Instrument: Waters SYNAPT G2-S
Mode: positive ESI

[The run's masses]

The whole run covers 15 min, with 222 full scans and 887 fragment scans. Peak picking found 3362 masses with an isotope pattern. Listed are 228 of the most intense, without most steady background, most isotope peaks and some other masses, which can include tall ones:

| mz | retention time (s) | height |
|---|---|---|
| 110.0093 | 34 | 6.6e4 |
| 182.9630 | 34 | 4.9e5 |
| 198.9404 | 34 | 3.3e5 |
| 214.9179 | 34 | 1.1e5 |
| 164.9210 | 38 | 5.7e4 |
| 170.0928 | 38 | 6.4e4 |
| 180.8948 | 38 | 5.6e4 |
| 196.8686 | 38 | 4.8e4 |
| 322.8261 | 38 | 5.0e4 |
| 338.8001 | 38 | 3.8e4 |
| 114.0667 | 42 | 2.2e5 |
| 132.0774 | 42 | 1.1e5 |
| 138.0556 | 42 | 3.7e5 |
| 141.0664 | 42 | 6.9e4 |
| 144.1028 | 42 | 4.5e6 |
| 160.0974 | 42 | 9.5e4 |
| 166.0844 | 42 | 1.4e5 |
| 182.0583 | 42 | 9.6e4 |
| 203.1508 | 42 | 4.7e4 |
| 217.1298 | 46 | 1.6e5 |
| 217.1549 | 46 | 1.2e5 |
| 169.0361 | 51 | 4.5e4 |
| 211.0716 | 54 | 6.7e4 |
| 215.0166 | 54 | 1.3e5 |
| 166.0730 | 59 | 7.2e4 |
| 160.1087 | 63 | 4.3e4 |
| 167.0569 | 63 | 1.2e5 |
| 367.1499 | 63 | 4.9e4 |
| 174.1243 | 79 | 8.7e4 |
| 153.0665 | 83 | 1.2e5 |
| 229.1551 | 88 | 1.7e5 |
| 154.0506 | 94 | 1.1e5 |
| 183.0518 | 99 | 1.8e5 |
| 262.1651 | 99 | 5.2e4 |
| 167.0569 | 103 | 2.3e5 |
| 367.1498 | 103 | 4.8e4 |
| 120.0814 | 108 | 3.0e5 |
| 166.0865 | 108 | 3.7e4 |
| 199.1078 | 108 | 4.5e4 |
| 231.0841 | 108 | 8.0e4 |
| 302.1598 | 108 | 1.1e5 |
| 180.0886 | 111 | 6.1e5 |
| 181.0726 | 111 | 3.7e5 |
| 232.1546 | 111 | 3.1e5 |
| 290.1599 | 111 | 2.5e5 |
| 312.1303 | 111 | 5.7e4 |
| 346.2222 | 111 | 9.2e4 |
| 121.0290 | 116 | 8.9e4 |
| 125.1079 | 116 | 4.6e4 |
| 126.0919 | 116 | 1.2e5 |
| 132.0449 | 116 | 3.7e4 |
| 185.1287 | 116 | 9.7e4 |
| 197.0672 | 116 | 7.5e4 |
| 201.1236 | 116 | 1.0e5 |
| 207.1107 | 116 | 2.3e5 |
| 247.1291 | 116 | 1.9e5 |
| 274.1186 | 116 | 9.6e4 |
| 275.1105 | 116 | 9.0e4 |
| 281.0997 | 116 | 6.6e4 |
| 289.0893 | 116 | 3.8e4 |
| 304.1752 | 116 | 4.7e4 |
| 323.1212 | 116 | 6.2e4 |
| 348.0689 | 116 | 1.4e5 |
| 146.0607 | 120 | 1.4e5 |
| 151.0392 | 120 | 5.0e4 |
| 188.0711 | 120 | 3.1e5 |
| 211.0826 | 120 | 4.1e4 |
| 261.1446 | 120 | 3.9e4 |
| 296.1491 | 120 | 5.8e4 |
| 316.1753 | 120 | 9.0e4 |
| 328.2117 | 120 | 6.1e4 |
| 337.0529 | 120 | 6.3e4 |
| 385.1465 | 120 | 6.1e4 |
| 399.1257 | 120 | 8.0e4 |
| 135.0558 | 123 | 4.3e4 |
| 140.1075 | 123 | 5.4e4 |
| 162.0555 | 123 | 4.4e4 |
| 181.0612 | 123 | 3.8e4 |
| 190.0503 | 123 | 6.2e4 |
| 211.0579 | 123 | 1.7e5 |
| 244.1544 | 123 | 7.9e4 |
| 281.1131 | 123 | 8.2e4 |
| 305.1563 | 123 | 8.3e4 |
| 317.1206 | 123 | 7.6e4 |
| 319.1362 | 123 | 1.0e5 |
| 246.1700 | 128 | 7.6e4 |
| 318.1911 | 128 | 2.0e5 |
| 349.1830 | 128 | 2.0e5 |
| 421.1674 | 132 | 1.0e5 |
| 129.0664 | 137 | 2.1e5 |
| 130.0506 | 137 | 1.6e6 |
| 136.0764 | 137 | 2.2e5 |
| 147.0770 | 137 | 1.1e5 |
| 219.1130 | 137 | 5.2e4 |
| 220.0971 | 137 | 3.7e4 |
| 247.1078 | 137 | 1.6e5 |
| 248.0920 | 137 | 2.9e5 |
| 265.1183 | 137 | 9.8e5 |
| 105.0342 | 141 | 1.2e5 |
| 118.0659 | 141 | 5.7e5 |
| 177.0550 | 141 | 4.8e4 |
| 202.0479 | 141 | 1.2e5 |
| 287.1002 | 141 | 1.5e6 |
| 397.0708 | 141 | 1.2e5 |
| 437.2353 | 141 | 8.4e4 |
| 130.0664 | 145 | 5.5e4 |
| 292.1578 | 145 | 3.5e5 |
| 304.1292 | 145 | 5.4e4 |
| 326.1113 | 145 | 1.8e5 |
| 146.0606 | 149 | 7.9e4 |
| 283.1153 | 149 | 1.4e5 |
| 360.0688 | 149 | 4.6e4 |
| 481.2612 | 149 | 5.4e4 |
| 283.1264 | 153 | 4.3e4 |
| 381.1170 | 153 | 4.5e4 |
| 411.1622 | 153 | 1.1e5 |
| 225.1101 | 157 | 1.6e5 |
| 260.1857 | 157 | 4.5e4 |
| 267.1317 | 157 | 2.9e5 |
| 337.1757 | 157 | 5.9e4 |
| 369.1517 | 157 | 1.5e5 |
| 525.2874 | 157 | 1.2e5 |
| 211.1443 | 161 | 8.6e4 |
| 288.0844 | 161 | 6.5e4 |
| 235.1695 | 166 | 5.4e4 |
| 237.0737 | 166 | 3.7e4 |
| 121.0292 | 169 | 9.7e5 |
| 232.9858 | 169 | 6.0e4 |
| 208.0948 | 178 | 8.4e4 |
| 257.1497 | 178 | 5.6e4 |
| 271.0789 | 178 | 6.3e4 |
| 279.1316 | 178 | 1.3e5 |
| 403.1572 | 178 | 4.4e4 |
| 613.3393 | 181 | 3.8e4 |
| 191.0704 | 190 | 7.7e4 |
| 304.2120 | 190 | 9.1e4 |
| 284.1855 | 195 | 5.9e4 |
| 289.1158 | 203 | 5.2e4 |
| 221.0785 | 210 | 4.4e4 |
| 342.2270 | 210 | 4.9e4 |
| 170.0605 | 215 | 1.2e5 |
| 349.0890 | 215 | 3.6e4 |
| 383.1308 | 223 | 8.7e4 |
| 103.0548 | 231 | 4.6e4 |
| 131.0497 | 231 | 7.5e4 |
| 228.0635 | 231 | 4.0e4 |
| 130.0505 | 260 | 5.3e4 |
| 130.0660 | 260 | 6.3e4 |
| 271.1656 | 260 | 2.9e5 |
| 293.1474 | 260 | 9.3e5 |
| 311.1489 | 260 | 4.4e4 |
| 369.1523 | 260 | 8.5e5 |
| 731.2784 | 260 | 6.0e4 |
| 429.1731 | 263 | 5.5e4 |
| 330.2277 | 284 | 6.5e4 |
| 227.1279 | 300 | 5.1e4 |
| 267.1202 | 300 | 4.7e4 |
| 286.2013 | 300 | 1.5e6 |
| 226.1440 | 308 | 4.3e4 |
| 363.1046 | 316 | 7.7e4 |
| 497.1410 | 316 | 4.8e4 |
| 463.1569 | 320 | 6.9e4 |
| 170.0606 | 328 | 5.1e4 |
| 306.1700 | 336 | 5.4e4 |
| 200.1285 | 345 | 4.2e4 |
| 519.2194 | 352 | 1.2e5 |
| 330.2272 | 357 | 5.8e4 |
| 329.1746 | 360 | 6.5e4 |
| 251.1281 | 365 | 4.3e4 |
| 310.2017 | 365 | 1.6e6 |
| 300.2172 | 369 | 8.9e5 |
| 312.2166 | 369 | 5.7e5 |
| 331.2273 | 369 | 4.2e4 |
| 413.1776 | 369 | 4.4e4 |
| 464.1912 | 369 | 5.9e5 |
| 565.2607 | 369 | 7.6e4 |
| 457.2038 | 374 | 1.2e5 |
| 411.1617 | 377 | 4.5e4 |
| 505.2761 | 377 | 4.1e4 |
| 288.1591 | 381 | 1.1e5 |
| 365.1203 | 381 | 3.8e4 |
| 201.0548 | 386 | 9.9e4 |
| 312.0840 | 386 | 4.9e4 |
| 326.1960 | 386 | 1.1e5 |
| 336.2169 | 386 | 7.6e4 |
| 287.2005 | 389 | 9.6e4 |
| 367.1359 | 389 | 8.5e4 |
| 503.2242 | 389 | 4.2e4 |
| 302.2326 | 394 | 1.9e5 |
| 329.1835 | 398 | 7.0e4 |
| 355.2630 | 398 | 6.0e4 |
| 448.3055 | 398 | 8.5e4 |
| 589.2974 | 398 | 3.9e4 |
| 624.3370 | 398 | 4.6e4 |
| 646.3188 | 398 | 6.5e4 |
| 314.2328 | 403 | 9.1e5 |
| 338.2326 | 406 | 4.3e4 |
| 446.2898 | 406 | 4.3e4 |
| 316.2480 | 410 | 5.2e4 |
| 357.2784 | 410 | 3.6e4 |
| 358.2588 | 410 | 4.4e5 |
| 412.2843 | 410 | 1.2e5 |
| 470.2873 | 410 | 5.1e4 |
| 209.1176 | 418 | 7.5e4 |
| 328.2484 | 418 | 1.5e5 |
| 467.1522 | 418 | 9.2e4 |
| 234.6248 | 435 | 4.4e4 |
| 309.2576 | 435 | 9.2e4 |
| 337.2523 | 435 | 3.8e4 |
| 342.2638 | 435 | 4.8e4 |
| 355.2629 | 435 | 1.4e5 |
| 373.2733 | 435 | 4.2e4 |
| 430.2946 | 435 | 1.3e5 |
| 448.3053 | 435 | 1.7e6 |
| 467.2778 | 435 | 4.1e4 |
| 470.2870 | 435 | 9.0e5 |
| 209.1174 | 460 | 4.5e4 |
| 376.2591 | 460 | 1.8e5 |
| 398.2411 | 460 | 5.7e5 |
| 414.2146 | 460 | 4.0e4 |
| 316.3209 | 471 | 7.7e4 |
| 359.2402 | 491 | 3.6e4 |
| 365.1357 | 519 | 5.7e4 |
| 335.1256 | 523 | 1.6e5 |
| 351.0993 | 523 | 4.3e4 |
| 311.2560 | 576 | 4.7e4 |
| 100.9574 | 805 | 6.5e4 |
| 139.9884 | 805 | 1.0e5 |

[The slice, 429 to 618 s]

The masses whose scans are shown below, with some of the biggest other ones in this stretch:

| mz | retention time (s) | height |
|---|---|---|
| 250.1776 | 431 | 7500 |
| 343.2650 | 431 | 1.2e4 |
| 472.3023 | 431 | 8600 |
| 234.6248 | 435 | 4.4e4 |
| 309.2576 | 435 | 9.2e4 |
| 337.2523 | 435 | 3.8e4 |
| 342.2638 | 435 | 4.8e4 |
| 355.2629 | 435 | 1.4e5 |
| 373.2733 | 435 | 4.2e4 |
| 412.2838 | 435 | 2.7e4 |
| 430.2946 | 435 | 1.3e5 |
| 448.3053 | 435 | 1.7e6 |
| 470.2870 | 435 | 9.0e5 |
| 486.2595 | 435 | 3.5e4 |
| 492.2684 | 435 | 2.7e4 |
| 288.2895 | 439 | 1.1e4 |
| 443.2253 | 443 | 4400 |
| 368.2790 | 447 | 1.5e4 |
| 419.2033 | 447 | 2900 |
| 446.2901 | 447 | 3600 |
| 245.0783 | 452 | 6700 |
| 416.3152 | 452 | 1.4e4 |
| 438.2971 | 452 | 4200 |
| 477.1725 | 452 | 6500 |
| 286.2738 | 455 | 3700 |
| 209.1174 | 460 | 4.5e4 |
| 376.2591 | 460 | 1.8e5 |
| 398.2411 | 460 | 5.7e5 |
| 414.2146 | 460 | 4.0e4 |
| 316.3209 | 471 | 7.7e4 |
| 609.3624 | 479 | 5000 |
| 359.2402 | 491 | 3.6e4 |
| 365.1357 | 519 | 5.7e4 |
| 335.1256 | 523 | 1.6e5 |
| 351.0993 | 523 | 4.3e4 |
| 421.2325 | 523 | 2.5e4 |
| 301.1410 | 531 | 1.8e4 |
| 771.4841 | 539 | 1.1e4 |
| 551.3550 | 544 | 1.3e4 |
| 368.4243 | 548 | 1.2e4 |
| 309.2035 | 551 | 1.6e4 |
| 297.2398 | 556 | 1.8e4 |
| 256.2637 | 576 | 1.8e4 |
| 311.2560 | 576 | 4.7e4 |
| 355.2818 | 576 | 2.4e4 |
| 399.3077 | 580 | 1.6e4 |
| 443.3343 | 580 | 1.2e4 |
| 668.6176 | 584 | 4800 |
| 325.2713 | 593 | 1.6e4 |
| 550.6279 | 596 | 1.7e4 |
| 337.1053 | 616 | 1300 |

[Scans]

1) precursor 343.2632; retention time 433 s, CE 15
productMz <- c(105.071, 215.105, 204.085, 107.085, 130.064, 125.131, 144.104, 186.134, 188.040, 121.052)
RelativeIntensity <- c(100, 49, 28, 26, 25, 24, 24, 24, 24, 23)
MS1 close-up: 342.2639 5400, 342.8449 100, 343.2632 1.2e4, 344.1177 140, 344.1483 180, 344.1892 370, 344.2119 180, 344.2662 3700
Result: Fragments: 107.085 C8H11+, 105.071 C8H9+. Tentative composition C23H35O2+. Some main peaks are unassigned, so the spectrum may be mixed.

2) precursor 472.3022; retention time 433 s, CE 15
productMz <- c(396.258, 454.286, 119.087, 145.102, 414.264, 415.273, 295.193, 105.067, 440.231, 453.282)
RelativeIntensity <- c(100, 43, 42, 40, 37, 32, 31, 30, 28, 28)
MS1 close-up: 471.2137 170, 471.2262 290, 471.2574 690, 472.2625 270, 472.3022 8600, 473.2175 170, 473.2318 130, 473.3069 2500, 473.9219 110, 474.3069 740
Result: Tentative composition C26H43NNaO5+. This scan alone may not settle the call.

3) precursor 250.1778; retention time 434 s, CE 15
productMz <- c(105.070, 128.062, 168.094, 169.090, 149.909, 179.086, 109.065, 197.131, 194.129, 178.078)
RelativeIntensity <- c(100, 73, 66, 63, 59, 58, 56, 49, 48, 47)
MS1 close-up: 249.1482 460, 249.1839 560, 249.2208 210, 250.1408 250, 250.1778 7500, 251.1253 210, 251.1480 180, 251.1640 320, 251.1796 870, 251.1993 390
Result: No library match. Ranked ion formulas (unconfirmed): C15H24NO2+, score 0.23.

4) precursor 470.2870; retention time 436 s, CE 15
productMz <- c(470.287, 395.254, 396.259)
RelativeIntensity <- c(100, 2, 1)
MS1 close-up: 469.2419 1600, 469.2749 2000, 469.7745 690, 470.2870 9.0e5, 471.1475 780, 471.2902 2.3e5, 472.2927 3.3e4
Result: Likely formula C26H41NO5 ([M+Na]+, ion C26H41NNaO5+). (p = 0.90) Likely class: Steroids and steroid derivatives. This ion alone may not settle the call.

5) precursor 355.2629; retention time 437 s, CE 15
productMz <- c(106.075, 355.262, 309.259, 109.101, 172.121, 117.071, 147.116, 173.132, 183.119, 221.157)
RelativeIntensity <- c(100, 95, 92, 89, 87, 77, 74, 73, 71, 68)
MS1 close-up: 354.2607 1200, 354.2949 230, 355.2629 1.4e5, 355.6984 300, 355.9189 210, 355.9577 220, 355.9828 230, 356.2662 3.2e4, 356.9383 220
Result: Fragment formulas: 309.259 C23H33+, 147.116 C11H15+, 117.071 C9H9+, 109.101 C8H13+. Tentative composition C24H35O2+. Some main peaks are unassigned, so the spectrum may be mixed.

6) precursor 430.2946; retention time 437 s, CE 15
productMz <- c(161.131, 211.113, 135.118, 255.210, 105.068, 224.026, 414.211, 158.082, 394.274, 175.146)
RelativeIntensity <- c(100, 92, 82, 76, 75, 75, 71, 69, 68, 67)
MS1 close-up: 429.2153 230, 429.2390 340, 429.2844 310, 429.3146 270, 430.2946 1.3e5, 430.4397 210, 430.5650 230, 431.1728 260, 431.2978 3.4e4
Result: The ion is C26H40NO4+. This ion alone may not settle the call. Some main peaks are unassigned, so the spectrum may be mixed.

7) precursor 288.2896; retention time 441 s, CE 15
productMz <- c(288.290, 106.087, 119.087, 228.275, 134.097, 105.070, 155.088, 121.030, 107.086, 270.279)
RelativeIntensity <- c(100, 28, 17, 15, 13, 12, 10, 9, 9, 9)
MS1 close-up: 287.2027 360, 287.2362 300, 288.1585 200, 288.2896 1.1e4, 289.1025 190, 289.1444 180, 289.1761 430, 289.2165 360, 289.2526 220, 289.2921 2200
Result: Tentative composition C17H38NO2+.

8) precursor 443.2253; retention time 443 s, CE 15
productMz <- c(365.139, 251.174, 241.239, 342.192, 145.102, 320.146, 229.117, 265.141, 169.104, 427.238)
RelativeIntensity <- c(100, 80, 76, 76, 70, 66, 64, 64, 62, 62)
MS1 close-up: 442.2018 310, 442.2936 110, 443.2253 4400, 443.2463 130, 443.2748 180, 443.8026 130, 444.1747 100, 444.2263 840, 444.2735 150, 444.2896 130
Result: Tentative composition C20H36NaO9+. This scan alone may not settle the call. Some main peaks are unassigned, so the spectrum may be mixed.

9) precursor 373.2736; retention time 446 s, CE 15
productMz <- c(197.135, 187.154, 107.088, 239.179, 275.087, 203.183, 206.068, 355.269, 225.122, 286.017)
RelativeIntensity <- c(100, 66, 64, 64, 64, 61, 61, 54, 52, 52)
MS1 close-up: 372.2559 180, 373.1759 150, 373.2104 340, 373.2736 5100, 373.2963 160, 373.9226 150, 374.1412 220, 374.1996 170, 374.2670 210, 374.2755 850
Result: Tentative composition C24H37O3+. Some main peaks are unassigned, so the spectrum may be mixed.

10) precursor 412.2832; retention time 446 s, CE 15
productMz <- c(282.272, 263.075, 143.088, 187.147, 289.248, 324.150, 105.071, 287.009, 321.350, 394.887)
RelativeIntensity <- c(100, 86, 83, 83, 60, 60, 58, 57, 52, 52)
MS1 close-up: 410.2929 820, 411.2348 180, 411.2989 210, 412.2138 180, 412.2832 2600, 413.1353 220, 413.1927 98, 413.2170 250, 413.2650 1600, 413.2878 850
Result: Tentative composition C26H38NO3+. This ion alone may not settle the call. Some main peaks are unassigned, so the spectrum may be mixed.

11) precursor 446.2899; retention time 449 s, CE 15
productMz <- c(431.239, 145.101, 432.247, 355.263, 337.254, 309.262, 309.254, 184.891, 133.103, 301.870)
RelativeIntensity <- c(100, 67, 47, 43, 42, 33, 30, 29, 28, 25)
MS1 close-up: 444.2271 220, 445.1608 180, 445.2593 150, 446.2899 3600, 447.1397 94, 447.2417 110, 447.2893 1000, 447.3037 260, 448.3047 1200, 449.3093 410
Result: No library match. No formula scored well.

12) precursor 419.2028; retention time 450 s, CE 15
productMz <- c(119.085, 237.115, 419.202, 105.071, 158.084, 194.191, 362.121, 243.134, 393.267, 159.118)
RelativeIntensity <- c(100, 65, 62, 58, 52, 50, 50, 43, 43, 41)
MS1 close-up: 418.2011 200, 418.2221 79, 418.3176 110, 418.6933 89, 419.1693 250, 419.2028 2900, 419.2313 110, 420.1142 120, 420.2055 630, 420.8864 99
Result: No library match. No formula scored well. Fragments with one fitting formula: 159.118 C12H15+.

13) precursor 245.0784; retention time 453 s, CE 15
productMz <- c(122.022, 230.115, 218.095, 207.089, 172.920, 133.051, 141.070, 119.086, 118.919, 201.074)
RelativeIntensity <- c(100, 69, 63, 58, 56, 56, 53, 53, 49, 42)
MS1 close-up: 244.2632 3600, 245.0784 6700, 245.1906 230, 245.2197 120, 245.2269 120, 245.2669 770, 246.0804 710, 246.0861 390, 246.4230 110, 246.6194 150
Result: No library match. No formula scored well. Fragments with one fitting formula: 119.086 C9H11+.

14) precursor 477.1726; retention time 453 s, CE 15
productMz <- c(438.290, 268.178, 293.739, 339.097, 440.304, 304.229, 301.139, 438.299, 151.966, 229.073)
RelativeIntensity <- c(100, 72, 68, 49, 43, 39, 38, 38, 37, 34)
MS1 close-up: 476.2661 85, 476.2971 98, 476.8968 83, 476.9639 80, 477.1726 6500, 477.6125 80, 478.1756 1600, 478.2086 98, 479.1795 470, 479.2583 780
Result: The ion is C22H30NaO10+. This scan alone may not settle the call. Some main peaks are unassigned, so the spectrum may be mixed.

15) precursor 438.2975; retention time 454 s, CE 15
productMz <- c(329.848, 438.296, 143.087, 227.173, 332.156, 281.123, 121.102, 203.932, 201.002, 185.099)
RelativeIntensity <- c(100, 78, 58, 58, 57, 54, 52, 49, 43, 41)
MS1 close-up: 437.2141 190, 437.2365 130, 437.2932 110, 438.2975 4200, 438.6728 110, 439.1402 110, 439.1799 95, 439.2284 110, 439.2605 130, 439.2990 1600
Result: Tentative composition C26H41NNaO3+. This ion alone may not settle the call. Some main peaks are unassigned, so the spectrum may be mixed.

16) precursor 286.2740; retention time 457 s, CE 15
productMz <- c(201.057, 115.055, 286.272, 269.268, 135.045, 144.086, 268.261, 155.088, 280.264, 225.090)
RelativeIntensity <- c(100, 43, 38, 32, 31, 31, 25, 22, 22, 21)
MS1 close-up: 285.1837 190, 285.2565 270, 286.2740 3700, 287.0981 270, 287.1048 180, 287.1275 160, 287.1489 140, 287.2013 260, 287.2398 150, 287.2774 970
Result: The ion is C17H36NO2+. This scan alone may not settle the call. Some main peaks are unassigned, so the spectrum may be mixed.

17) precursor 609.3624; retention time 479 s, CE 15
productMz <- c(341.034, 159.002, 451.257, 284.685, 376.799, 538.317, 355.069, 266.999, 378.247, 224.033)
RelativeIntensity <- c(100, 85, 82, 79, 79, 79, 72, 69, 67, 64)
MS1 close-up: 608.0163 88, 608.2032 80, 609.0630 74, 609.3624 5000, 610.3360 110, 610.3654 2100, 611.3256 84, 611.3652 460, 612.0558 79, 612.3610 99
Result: Tentative composition C33H53O10+. This scan alone may not settle the call. Some main peaks are unassigned, so the spectrum may be mixed.

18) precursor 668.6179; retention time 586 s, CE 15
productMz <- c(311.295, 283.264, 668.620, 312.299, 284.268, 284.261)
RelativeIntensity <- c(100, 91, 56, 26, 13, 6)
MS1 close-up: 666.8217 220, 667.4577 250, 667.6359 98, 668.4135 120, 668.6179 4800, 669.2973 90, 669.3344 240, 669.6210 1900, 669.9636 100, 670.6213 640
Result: Tentative composition C41H82NO5+.

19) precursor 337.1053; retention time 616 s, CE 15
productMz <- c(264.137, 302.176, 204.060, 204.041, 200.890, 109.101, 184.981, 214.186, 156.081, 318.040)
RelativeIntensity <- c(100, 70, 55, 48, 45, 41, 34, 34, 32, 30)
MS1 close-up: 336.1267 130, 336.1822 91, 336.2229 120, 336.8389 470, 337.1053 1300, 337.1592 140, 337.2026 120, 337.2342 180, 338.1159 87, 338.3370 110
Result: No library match. No formula scored well. Fragments with one fitting formula: 156.081 C11H10N+, 109.101 C8H13+. The spectrum may be mixed.

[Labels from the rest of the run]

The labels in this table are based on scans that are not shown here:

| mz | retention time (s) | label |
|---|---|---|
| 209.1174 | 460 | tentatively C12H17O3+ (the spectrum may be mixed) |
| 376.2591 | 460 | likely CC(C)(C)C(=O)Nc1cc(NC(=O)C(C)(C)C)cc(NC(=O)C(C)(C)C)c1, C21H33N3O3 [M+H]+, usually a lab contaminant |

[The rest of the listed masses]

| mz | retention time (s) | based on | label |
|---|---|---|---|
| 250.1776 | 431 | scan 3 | unassigned |
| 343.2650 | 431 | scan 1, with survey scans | probably an isotope peak of 342.2638, and not the ion that its scan alone suggests |
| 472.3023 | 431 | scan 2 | tentatively C26H43NNaO5+ |
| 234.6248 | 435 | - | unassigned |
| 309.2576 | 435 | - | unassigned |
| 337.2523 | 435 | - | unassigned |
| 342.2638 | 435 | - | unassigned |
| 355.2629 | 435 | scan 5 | tentatively C24H35O2+ (the spectrum may be mixed) |
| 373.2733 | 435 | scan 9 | tentatively C24H37O3+ (the spectrum may be mixed) |
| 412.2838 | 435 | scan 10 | tentatively C26H38NO3+ (the spectrum may be mixed) |
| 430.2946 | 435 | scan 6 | probably C26H40NO4+ (the spectrum may be mixed) |
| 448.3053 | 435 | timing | probably [M+H]+ of the molecule that gives 470.2870 (C26H41NO5) |
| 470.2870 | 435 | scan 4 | probably C26H41NO5 [M+Na]+ |
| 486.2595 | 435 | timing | probably [M+K]+ of the molecule that gives 470.2870 (C26H41NO5) |
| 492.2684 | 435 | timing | probably [M+2Na-H]+ of the molecule that gives 470.2870 (C26H41NO5) |
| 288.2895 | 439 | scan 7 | tentatively C17H38NO2+ |
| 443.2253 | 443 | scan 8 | tentatively C20H36NaO9+ (the spectrum may be mixed) |
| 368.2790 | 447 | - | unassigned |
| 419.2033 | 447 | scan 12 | unassigned |
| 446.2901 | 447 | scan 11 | unassigned |
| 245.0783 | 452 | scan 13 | unassigned |
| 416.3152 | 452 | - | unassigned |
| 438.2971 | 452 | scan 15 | tentatively C26H41NNaO3+ (the spectrum may be mixed) |
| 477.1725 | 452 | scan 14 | probably C22H30NaO10+ (the spectrum may be mixed) |
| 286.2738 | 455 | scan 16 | probably C17H36NO2+ (the spectrum may be mixed) |
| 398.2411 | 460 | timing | probably [M+Na]+ of the molecule that gives 376.2591 (C21H33N3O3), usually a lab contaminant |
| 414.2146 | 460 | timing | probably [M+K]+ of the molecule that gives 376.2591 (C21H33N3O3), usually a lab contaminant |
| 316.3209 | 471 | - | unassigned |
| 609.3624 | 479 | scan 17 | tentatively C33H53O10+ (the spectrum may be mixed) |
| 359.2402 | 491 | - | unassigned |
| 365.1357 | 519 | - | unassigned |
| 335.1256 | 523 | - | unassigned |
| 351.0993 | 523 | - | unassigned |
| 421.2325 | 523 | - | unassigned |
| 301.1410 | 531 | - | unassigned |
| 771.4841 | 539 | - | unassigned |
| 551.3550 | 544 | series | likely a PEG-type polymer or detergent, in a series with steps of C2H4O |
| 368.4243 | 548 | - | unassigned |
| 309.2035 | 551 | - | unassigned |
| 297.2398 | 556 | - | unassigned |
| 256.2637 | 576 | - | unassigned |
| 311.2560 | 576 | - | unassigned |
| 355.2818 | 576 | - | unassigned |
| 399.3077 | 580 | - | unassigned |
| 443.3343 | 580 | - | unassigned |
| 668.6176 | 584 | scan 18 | tentatively C41H82NO5+ |
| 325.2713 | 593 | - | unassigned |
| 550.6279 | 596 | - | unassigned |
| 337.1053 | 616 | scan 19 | unassigned |

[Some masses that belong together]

- At 435 s, 4 masses probably come from one molecule, C26H41NO5: 470.2870 [M+Na]+, 448.3053 [M+H]+, 486.2595 [M+K]+ and 492.2684 [M+2Na-H]+.
- At 460 s, 3 masses probably come from one molecule, likely CC(C)(C)C(=O)Nc1cc(NC(=O)C(C)(C)C)cc(NC(=O)C(C)(C)C)c1 (C21H33N3O3), usually a lab contaminant: 376.2591 [M+H]+, 398.2411 [M+Na]+ and 414.2146 [M+K]+.